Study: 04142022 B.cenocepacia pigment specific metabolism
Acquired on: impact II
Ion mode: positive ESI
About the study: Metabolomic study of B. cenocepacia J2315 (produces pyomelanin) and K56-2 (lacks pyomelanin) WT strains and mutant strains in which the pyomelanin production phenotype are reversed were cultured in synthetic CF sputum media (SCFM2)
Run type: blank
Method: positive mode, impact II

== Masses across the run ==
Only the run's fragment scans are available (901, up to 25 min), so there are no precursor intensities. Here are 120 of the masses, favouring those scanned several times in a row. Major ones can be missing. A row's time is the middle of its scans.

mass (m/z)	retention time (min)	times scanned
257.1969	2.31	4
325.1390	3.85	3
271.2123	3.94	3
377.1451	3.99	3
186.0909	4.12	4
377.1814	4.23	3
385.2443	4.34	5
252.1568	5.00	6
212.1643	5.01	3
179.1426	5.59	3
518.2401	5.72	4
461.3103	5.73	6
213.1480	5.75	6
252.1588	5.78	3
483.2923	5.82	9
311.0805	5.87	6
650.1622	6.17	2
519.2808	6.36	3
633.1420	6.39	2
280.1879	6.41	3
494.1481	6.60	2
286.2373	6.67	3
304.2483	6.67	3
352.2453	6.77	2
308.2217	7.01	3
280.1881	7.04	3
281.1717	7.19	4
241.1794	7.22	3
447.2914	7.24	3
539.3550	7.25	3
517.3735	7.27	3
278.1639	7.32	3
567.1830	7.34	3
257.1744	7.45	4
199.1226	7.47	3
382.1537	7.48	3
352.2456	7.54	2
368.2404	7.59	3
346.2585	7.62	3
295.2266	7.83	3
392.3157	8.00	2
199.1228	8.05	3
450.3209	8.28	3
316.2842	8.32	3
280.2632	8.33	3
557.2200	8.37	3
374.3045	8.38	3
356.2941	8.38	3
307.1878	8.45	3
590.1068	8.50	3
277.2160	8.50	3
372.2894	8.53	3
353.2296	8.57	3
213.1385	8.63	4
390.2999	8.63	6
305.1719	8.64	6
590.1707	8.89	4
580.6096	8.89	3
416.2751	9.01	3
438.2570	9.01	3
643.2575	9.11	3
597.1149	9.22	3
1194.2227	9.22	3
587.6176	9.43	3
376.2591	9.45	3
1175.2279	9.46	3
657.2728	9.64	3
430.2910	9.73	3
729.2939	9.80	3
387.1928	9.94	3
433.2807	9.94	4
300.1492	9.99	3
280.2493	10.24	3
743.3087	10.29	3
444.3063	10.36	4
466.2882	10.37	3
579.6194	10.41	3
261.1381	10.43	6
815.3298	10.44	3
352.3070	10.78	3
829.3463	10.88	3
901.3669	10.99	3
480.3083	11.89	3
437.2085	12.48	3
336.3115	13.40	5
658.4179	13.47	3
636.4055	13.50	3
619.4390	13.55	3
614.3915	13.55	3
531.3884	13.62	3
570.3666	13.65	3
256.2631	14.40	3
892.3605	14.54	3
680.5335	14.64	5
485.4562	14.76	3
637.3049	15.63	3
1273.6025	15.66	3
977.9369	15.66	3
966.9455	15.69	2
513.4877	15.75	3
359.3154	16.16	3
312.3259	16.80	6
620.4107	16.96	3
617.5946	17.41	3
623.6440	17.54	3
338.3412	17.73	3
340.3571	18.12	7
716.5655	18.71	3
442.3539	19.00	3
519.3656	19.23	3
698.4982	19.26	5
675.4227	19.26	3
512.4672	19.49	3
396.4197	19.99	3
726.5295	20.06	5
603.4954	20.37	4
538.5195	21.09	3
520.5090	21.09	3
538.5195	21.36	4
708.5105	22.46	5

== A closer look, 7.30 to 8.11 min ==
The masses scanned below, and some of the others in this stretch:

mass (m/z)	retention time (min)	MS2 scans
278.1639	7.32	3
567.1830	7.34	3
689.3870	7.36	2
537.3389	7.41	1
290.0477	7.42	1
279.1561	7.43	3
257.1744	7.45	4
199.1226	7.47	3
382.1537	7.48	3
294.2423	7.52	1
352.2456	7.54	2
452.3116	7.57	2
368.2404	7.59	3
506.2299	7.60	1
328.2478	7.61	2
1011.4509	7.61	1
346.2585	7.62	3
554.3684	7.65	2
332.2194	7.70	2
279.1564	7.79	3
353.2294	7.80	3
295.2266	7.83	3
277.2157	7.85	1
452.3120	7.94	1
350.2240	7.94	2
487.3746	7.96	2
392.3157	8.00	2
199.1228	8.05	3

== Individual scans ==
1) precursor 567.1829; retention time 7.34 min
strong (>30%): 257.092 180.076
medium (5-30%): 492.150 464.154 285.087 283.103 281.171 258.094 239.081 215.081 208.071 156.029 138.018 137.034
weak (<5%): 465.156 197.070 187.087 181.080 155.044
Tentative composition C26H27N6O9+. Confidence 0.59.
Assigned peaks:
  137.034 C6H5N2O2+
  138.018 C6H4NO3+
  155.044 C6H7N2O3+
  156.029 C6H6NO4+
  180.076 C8H10N3O2+
  187.087 C11H11N2O+
  208.071 C9H10N3O3+
  215.081 C12H11N2O2+
  239.081 C14H11N2O2+
  257.092 C14H13N2O3+
  283.103 C11H15N4O5+
  464.154 C23H22N5O6+
  492.150 C24H22N5O7+ (loss of C2H5NO2)

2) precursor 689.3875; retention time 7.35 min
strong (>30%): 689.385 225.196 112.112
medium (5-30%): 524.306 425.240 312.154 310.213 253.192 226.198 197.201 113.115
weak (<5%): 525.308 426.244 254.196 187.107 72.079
Likely formula C34H52N6O9 ([M+H]+, ion C34H53N6O9+). Confidence 0.84.
Assigned peaks:
  112.112 C7H14N+
  197.201 C12H25N2+
  225.196 C13H25N2O+
  310.213 C16H28N3O3+
  312.154 C14H22N3O5+
  524.306 C25H42N5O7+
  689.385 C34H53N6O9+ precursor

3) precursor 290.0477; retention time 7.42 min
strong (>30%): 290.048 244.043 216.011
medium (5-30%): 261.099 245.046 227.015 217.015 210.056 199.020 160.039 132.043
Likely formula C14H11NO4S ([M+H]+, ion C14H12NO4S+). Confidence 0.97. Likely class: Naphthalenes.
Assigned peaks:
  132.043 C8H6NO+
  160.039 C9H6NO2+
  199.020 C12H7OS+ (loss of C2H5NO3)
  216.011 C11H6NO2S+ (loss of C3H6O2)
  227.015 C13H7O2S+ (loss of CH5NO2)
  244.043 C13H10NO2S+ (loss of CH2O2)
  290.048 C14H12NO4S+ precursor
Ranked candidates for C14H11NO4S [M+H]+:
  O=C1C2=C(SCCC(C(=O)O)N2)C(=O)c2ccccc21 (in silico) (20%)
  not listed (80%)

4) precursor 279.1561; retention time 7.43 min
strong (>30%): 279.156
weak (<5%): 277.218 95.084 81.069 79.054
Tentative composition C14H24NaO4+. This scan alone may not settle the call. Confidence 0.88.
Assigned peaks:
  79.054 C6H7+
  81.069 C6H9+
  95.084 C7H11+
  279.156 C14H24NaO4+ precursor

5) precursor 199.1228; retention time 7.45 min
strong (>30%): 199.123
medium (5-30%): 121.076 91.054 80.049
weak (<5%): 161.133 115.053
Likely formula C13H14N2 ([M+H]+, ion C13H15N2+). Confidence 0.89.
Assigned peaks:
  80.049 C5H6N+
  91.054 C7H7+
  115.053 C9H7+ (loss of C4H8N2)
  121.076 C7H9N2+ (loss of C6H6)
  199.123 C13H15N2+ precursor
Ranked candidates for C13H14N2 [M+H]+:
  N'-Benzyl-N'-methyl-2-aminopyridine, CN(Cc1ccccc1)c1ccccn1 (12%)
  N-benzyl-4-methylpyridin-2-amine, Cc1ccnc(NCc2ccccc2)c1 (3%)
  not listed (85%)

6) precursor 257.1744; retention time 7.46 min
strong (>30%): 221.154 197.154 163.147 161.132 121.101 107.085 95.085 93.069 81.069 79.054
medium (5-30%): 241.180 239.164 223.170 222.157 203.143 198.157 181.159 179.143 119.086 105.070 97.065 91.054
Likely formula C14H24O4 ([M+H]+, ion C14H25O4+). Confidence 0.77.
Assigned peaks:
  79.054 C6H7+
  81.069 C6H9+
  91.054 C7H7+
  93.069 C7H9+
  95.085 C7H11+
  97.065 C6H9O+
  105.070 C8H9+
  107.085 C8H11+
  119.086 C9H11+
  121.101 C9H13+
  161.132 C12H17+
  163.147 C12H19+ (loss of C2H6O4)
  179.143 C12H19O+ (loss of C2H6O3)
  181.159 C12H21O+ (loss of C2H4O3)
  197.154 C12H21O2+ (loss of C2H4O2)
  203.143 C14H19O+ (loss of 3 H2O)
  221.154 C14H21O2+ (loss of 2 H2O)
  239.164 C14H23O3+ (loss of H2O)

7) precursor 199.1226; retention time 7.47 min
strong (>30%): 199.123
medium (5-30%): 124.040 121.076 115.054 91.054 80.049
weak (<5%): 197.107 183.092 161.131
Likely formula C13H14N2 ([M+H]+, ion C13H15N2+). Confidence 0.93.
Assigned peaks:
  80.049 C5H6N+
  91.054 C7H7+
  115.054 C9H7+ (loss of C4H8N2)
  121.076 C7H9N2+ (loss of C6H6)
  183.092 C12H11N2+ (loss of CH4)
  199.123 C13H15N2+ precursor
Ranked candidates for C13H14N2 [M+H]+:
  2-benzyl-3,5-dimethylpyrazine, Cc1cnc(Cc2ccccc2)c(C)n1 (7%)
  5-benzyl-2,3-dimethylpyrazine, Cc1ncc(Cc2ccccc2)nc1C (3%)
  not listed (90%)

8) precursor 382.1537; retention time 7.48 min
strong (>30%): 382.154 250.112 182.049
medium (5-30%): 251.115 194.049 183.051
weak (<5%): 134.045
Likely CSc1nc(NCC=C(C)C)c2ncn(C3OC(CO)C(O)C3O)c2n1 (C16H23N5O4S, [M+H]+). Confidence 0.77. Likely class: Purine nucleosides.
Assigned peaks:
  182.049 C6H8N5S+
  194.049 C7H8N5S+
  250.112 C11H16N5S+
  382.154 C16H24N5O4S+ precursor
Ranked candidates for C16H23N5O4S [M+H]+:
  CSc1nc(NCC=C(C)C)c2ncn(C3OC(CO)C(O)C3O)c2n1 (77%)
  not listed (23%)

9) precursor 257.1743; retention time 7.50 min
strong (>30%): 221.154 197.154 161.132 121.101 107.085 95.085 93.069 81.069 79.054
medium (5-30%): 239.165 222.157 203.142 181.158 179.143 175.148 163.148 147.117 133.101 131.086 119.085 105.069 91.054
Likely formula C14H24O4 ([M+H]+, ion C14H25O4+). Confidence 0.84.
Assigned peaks:
  79.054 C6H7+
  81.069 C6H9+
  91.054 C7H7+
  93.069 C7H9+
  95.085 C7H11+
  105.069 C8H9+
  107.085 C8H11+
  119.085 C9H11+
  121.101 C9H13+
  131.086 C10H11+
  133.101 C10H13+
  147.117 C11H15+
  161.132 C12H17+
  163.148 C12H19+ (loss of C2H6O4)
  175.148 C13H19+
  179.143 C12H19O+ (loss of C2H6O3)
  181.158 C12H21O+ (loss of C2H4O3)
  197.154 C12H21O2+ (loss of C2H4O2)
  203.142 C14H19O+ (loss of 3 H2O)
  221.154 C14H21O2+ (loss of 2 H2O)

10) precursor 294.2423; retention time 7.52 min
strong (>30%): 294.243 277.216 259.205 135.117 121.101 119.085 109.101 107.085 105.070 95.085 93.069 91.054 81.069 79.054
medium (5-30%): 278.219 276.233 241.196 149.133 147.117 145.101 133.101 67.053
Composition C18H32NO2+; not identified further. Confidence 0.97.
Assigned peaks:
  67.053 C5H7+
  79.054 C6H7+
  81.069 C6H9+
  91.054 C7H7+
  93.069 C7H9+
  95.085 C7H11+
  105.070 C8H9+
  107.085 C8H11+
  109.101 C8H13+
  119.085 C9H11+
  121.101 C9H13+
  133.101 C10H13+
  135.117 C10H15+
  145.101 C11H13+
  147.117 C11H15+
  149.133 C11H17+
  259.205 C18H27O+ (loss of H2O + NH3)
  277.216 C18H29O2+ (loss of NH3)
  294.243 C18H32NO2+ precursor

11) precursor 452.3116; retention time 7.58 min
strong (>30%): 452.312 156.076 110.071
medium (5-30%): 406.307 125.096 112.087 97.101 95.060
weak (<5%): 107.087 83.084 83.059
Likely formula C24H41N3O5 ([M+H]+, ion C24H42N3O5+). Confidence 0.90. Likely class: Carboxylic acids and derivatives.
Assigned peaks:
  83.059 C4H7N2+
  95.060 C5H7N2+
  97.101 C7H13+
  110.071 C5H8N3+
  112.087 C5H10N3+
  125.096 C8H13O+
  156.076 C6H10N3O2+
  406.307 C23H40N3O3+ (loss of CH2O2)
  452.312 C24H42N3O5+ precursor
Ranked candidates for C24H41N3O5 [M+H]+:
  O=C(O)CCCCCCCCCCCCCCCCC(=O)NC(Cc1cnc[nH]1)C(=O)O (in silico) (9%)
  O=C(CCCCCCCC1OC1CCCCCCCCO)NC(Cc1cnc[nH]1)C(=O)O (in silico) (5%)
  not listed (86%)

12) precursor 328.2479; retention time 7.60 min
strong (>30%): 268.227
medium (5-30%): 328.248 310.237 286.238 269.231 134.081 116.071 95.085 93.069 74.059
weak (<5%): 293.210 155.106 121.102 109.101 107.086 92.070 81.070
Composition C18H34NO4+; not identified further. Confidence 0.99.
Assigned peaks:
  74.059 C3H8NO+
  81.070 C6H9+
  93.069 C7H9+
  95.085 C7H11+
  116.071 C5H10NO2+
  121.102 C9H13+
  134.081 C5H12NO3+
  268.227 C16H30NO2+ (loss of C2H4O2)
  286.238 C16H32NO3+ (loss of C2H2O)
  310.237 C18H32NO3+ (loss of H2O)
  328.248 C18H34NO4+ precursor

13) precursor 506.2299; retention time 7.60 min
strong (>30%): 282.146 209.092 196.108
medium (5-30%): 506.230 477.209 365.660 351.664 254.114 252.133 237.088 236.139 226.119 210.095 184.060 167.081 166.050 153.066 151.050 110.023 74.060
By mass alone: 167.081 C8H11N2O2+, 153.066 C7H9N2O2+, 110.023 C5H4NO2+, 74.060 C3H8NO+. No confident formula. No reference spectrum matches.

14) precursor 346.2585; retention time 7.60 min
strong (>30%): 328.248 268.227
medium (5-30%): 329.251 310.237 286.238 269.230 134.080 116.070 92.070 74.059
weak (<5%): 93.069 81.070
Likely formula C18H35NO5 ([M+H]+, ion C18H36NO5+). Confidence 0.94.
Assigned peaks:
  74.059 C3H8NO+
  92.070 C3H10NO2+
  116.070 C5H10NO2+
  134.080 C5H12NO3+
  268.227 C16H30NO2+ (loss of C2H6O3)
  310.237 C18H32NO3+ (loss of 2 H2O)
  328.248 C18H34NO4+ (loss of H2O)

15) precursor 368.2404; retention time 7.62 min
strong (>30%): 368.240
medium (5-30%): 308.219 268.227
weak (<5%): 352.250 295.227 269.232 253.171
Elutes with scan 14, and together they fit one molecule, C18H35NO5, as [M+H]+ there and [M+Na]+ here. The ion is then C18H35NNaO5+.
Assigned peaks:
  268.227 C16H30NO2+
  295.227 C18H31O3+
  308.219 C16H31NNaO3+ (loss of C2H4O2)
  368.240 C18H35NNaO5+ precursor

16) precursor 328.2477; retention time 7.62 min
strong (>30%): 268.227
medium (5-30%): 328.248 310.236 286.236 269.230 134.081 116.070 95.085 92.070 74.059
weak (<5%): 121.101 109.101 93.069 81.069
Elutes with scan 14, and together they fit one molecule, C18H35NO5, as [M+H]+ there and [M+H-H2O]+ here. So this ion is probably C18H34NO4+.
Assigned peaks:
  74.059 C3H8NO+
  92.070 C3H10NO2+
  95.085 C7H11+
  116.070 C5H10NO2+
  121.101 C9H13+
  134.081 C5H12NO3+
  268.227 C16H30NO2+ (loss of C2H4O2)
  286.236 C16H32NO3+ (loss of C2H2O)
  310.236 C18H32NO3+ (loss of H2O)
  328.248 C18H34NO4+ precursor

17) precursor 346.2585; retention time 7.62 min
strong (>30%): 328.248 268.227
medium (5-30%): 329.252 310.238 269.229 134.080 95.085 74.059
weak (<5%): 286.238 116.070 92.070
Likely formula C18H35NO5 ([M+H]+, ion C18H36NO5+). Confidence 0.94.
Assigned peaks:
  74.059 C3H8NO+
  92.070 C3H10NO2+
  95.085 C7H11+
  134.080 C5H12NO3+
  268.227 C16H30NO2+ (loss of C2H6O3)
  286.238 C16H32NO3+ (loss of C2H4O2)
  328.248 C18H34NO4+ (loss of H2O)

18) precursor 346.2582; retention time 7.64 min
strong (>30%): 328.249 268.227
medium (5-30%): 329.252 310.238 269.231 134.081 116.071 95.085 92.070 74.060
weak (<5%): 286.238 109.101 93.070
Likely formula C18H35NO5 ([M+H]+, ion C18H36NO5+). Confidence 0.94.
Assigned peaks:
  74.060 C3H8NO+
  92.070 C3H10NO2+
  95.085 C7H11+
  116.071 C5H10NO2+
  134.081 C5H12NO3+
  268.227 C16H30NO2+ (loss of C2H6O3)
  286.238 C16H32NO3+ (loss of C2H4O2)
  310.238 C18H32NO3+ (loss of 2 H2O)
  328.249 C18H34NO4+ (loss of H2O)

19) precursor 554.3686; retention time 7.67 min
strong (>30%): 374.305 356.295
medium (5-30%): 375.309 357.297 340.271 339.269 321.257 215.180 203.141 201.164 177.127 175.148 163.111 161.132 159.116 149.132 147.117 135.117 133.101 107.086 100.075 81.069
Likely formula C30H51NO8 ([M+H]+, ion C30H52NO8+). Confidence 0.91. Likely class: Steroids and steroid derivatives.
Assigned peaks:
  81.069 C6H9+
  100.075 C5H10NO+
  107.086 C8H11+
  133.101 C10H13+
  135.117 C10H15+
  147.117 C11H15+
  149.132 C11H17+
  159.116 C12H15+
  161.132 C12H17+
  163.111 C11H15O+
  175.148 C13H19+
  177.127 C12H17O+
  201.164 C15H21+
  215.180 C16H23+
  356.295 C24H38NO+
  374.305 C24H40NO2+

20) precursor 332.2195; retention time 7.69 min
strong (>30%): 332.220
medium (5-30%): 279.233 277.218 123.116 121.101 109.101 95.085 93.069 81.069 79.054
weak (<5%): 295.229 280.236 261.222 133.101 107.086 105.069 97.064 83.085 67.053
By mass alone: 133.101 C10H13+, 123.116 C9H15+, 121.101 C9H13+, 109.101 C8H13+, 105.069 C8H9+, 97.064 C6H9O+, 95.085 C7H11+, 93.069 C7H9+, 83.085 C6H11+, 81.069 C6H9+, 79.054 C6H7+. No confident formula. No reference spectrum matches.

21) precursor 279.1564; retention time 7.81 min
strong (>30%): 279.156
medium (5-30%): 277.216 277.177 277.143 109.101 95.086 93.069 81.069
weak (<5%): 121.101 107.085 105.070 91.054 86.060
Likely formula C14H24O4 ([M+Na]+, ion C14H24NaO4+). Confidence 0.81.
Assigned peaks:
  81.069 C6H9+
  91.054 C7H7+
  93.069 C7H9+
  95.086 C7H11+
  105.070 C8H9+
  107.085 C8H11+
  109.101 C8H13+
  121.101 C9H13+
  279.156 C14H24NaO4+ precursor

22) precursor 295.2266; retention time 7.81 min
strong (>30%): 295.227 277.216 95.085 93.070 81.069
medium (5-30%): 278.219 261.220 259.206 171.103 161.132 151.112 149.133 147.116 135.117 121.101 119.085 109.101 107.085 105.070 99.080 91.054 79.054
Composition C18H31O3+; not identified further. Confidence 1.00.
Assigned peaks:
  79.054 C6H7+
  81.069 C6H9+
  91.054 C7H7+
  93.070 C7H9+
  95.085 C7H11+
  99.080 C6H11O+
  105.070 C8H9+
  107.085 C8H11+
  109.101 C8H13+
  119.085 C9H11+
  121.101 C9H13+
  135.117 C10H15+
  147.116 C11H15+
  149.133 C11H17+
  151.112 C10H15O+
  161.132 C12H17+
  277.216 C18H29O2+ (loss of H2O)
  295.227 C18H31O3+ precursor

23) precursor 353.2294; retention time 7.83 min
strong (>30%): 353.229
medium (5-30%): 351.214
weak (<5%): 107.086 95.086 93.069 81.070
Tentative composition C18H34NaO5+.

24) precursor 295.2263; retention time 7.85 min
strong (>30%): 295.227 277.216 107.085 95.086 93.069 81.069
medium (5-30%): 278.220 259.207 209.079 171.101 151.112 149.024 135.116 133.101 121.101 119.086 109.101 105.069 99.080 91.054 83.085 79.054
Composition C18H31O3+; not identified further. Confidence 1.00.
Assigned peaks:
  79.054 C6H7+
  81.069 C6H9+
  83.085 C6H11+
  91.054 C7H7+
  93.069 C7H9+
  95.086 C7H11+
  99.080 C6H11O+
  105.069 C8H9+
  107.085 C8H11+
  109.101 C8H13+
  119.086 C9H11+
  121.101 C9H13+
  133.101 C10H13+
  135.116 C10H15+
  151.112 C10H15O+
  171.101 C9H15O3+
  277.216 C18H29O2+ (loss of H2O)
  295.227 C18H31O3+ precursor

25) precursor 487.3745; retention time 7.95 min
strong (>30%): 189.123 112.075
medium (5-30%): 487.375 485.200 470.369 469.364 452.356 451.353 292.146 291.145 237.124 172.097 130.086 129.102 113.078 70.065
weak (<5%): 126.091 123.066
Likely formula C26H50N2O6 ([M+H]+, ion C26H51N2O6+). Confidence 0.86.
Assigned peaks:
  70.065 C4H8N+
  112.075 C6H10NO+
  123.066 C4H11O4+
  126.091 C7H12NO+
  129.102 C6H13N2O+
  130.086 C6H12NO2+
  172.097 C8H14NO3+
  189.123 C8H17N2O3+
  451.353 C26H47N2O4+ (loss of 2 H2O)
  469.364 C26H49N2O5+ (loss of H2O)
  487.375 C26H51N2O6+ precursor

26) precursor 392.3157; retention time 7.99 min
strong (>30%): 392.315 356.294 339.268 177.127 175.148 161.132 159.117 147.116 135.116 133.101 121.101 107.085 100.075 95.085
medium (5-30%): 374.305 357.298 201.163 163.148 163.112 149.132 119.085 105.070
Composition C24H42NO3+; not identified further. Confidence 1.00. Likely class: Steroids and steroid derivatives.
Assigned peaks:
  95.085 C7H11+
  100.075 C5H10NO+
  105.070 C8H9+
  107.085 C8H11+
  119.085 C9H11+
  121.101 C9H13+
  133.101 C10H13+
  135.116 C10H15+
  147.116 C11H15+
  149.132 C11H17+
  159.117 C12H15+
  161.132 C12H17+
  163.112 C11H15O+
  163.148 C12H19+
  175.148 C13H19+
  177.127 C12H17O+
  201.163 C15H21+
  339.268 C24H35O+ (loss of 2 H2O + NH3)
  356.294 C24H38NO+ (loss of 2 H2O)
  374.305 C24H40NO2+ (loss of H2O)
  392.315 C24H42NO3+ precursor

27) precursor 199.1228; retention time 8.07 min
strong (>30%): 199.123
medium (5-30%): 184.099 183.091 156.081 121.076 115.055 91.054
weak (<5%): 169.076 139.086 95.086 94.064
Likely formula C13H14N2 ([M+H]+, ion C13H15N2+). Confidence 0.75.
Assigned peaks:
  91.054 C7H7+
  94.064 C6H8N+
  95.086 C7H11+
  115.055 C9H7+ (loss of C4H8N2)
  121.076 C7H9N2+ (loss of C6H6)
  156.081 C11H10N+ (loss of C2H5N)
  169.076 C11H9N2+ (loss of C2H6)
  183.091 C12H11N2+ (loss of CH4)
  184.099 C12H12N2+•
  199.123 C13H15N2+ precursor

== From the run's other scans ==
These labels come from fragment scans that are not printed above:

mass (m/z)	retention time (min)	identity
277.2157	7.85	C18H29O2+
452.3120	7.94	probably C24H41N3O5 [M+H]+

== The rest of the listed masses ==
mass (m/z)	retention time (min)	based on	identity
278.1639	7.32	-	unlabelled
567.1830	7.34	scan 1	tentatively C26H27N6O9+
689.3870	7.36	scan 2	probably C34H52N6O9 [M+H]+
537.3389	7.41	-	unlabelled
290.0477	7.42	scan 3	probably C14H11NO4S [M+H]+
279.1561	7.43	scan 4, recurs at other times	tentatively C14H24NaO4+ (perhaps background, or a peak's tail)
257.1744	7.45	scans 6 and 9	probably C14H24O4 [M+H]+
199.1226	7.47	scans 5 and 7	probably C13H14N2 [M+H]+
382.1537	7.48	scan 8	likely CSc1nc(NCC=C(C)C)c2ncn(C3OC(CO)C(O)C3O)c2n1, C16H23N5O4S [M+H]+
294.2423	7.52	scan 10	C18H32NO2+
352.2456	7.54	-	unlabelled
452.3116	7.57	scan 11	probably C24H41N3O5 [M+H]+
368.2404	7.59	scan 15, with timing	probably [M+Na]+ of the molecule that gives 346.2585 (C18H35NO5)
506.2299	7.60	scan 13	unlabelled
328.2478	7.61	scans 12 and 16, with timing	probably [M+H-H2O]+ of the molecule that gives 346.2585 (C18H35NO5)
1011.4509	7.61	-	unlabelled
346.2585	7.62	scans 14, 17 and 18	probably C18H35NO5 [M+H]+
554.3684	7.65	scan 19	probably C30H51NO8 [M+H]+
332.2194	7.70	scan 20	unlabelled
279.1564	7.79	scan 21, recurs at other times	probably C14H24O4 [M+Na]+ (perhaps background, or a peak's tail)
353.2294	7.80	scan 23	tentatively C18H34NaO5+
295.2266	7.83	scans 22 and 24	C18H31O3+
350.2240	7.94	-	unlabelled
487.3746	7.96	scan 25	probably C26H50N2O6 [M+H]+
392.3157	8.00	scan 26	C24H42NO3+
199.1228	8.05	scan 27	probably C13H14N2 [M+H]+

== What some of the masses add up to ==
- At 7.62 min, 3 masses probably come from one molecule, C18H35NO5: 346.2585 [M+H]+, 368.2404 [M+Na]+ and 328.2478 [M+H-H2O]+.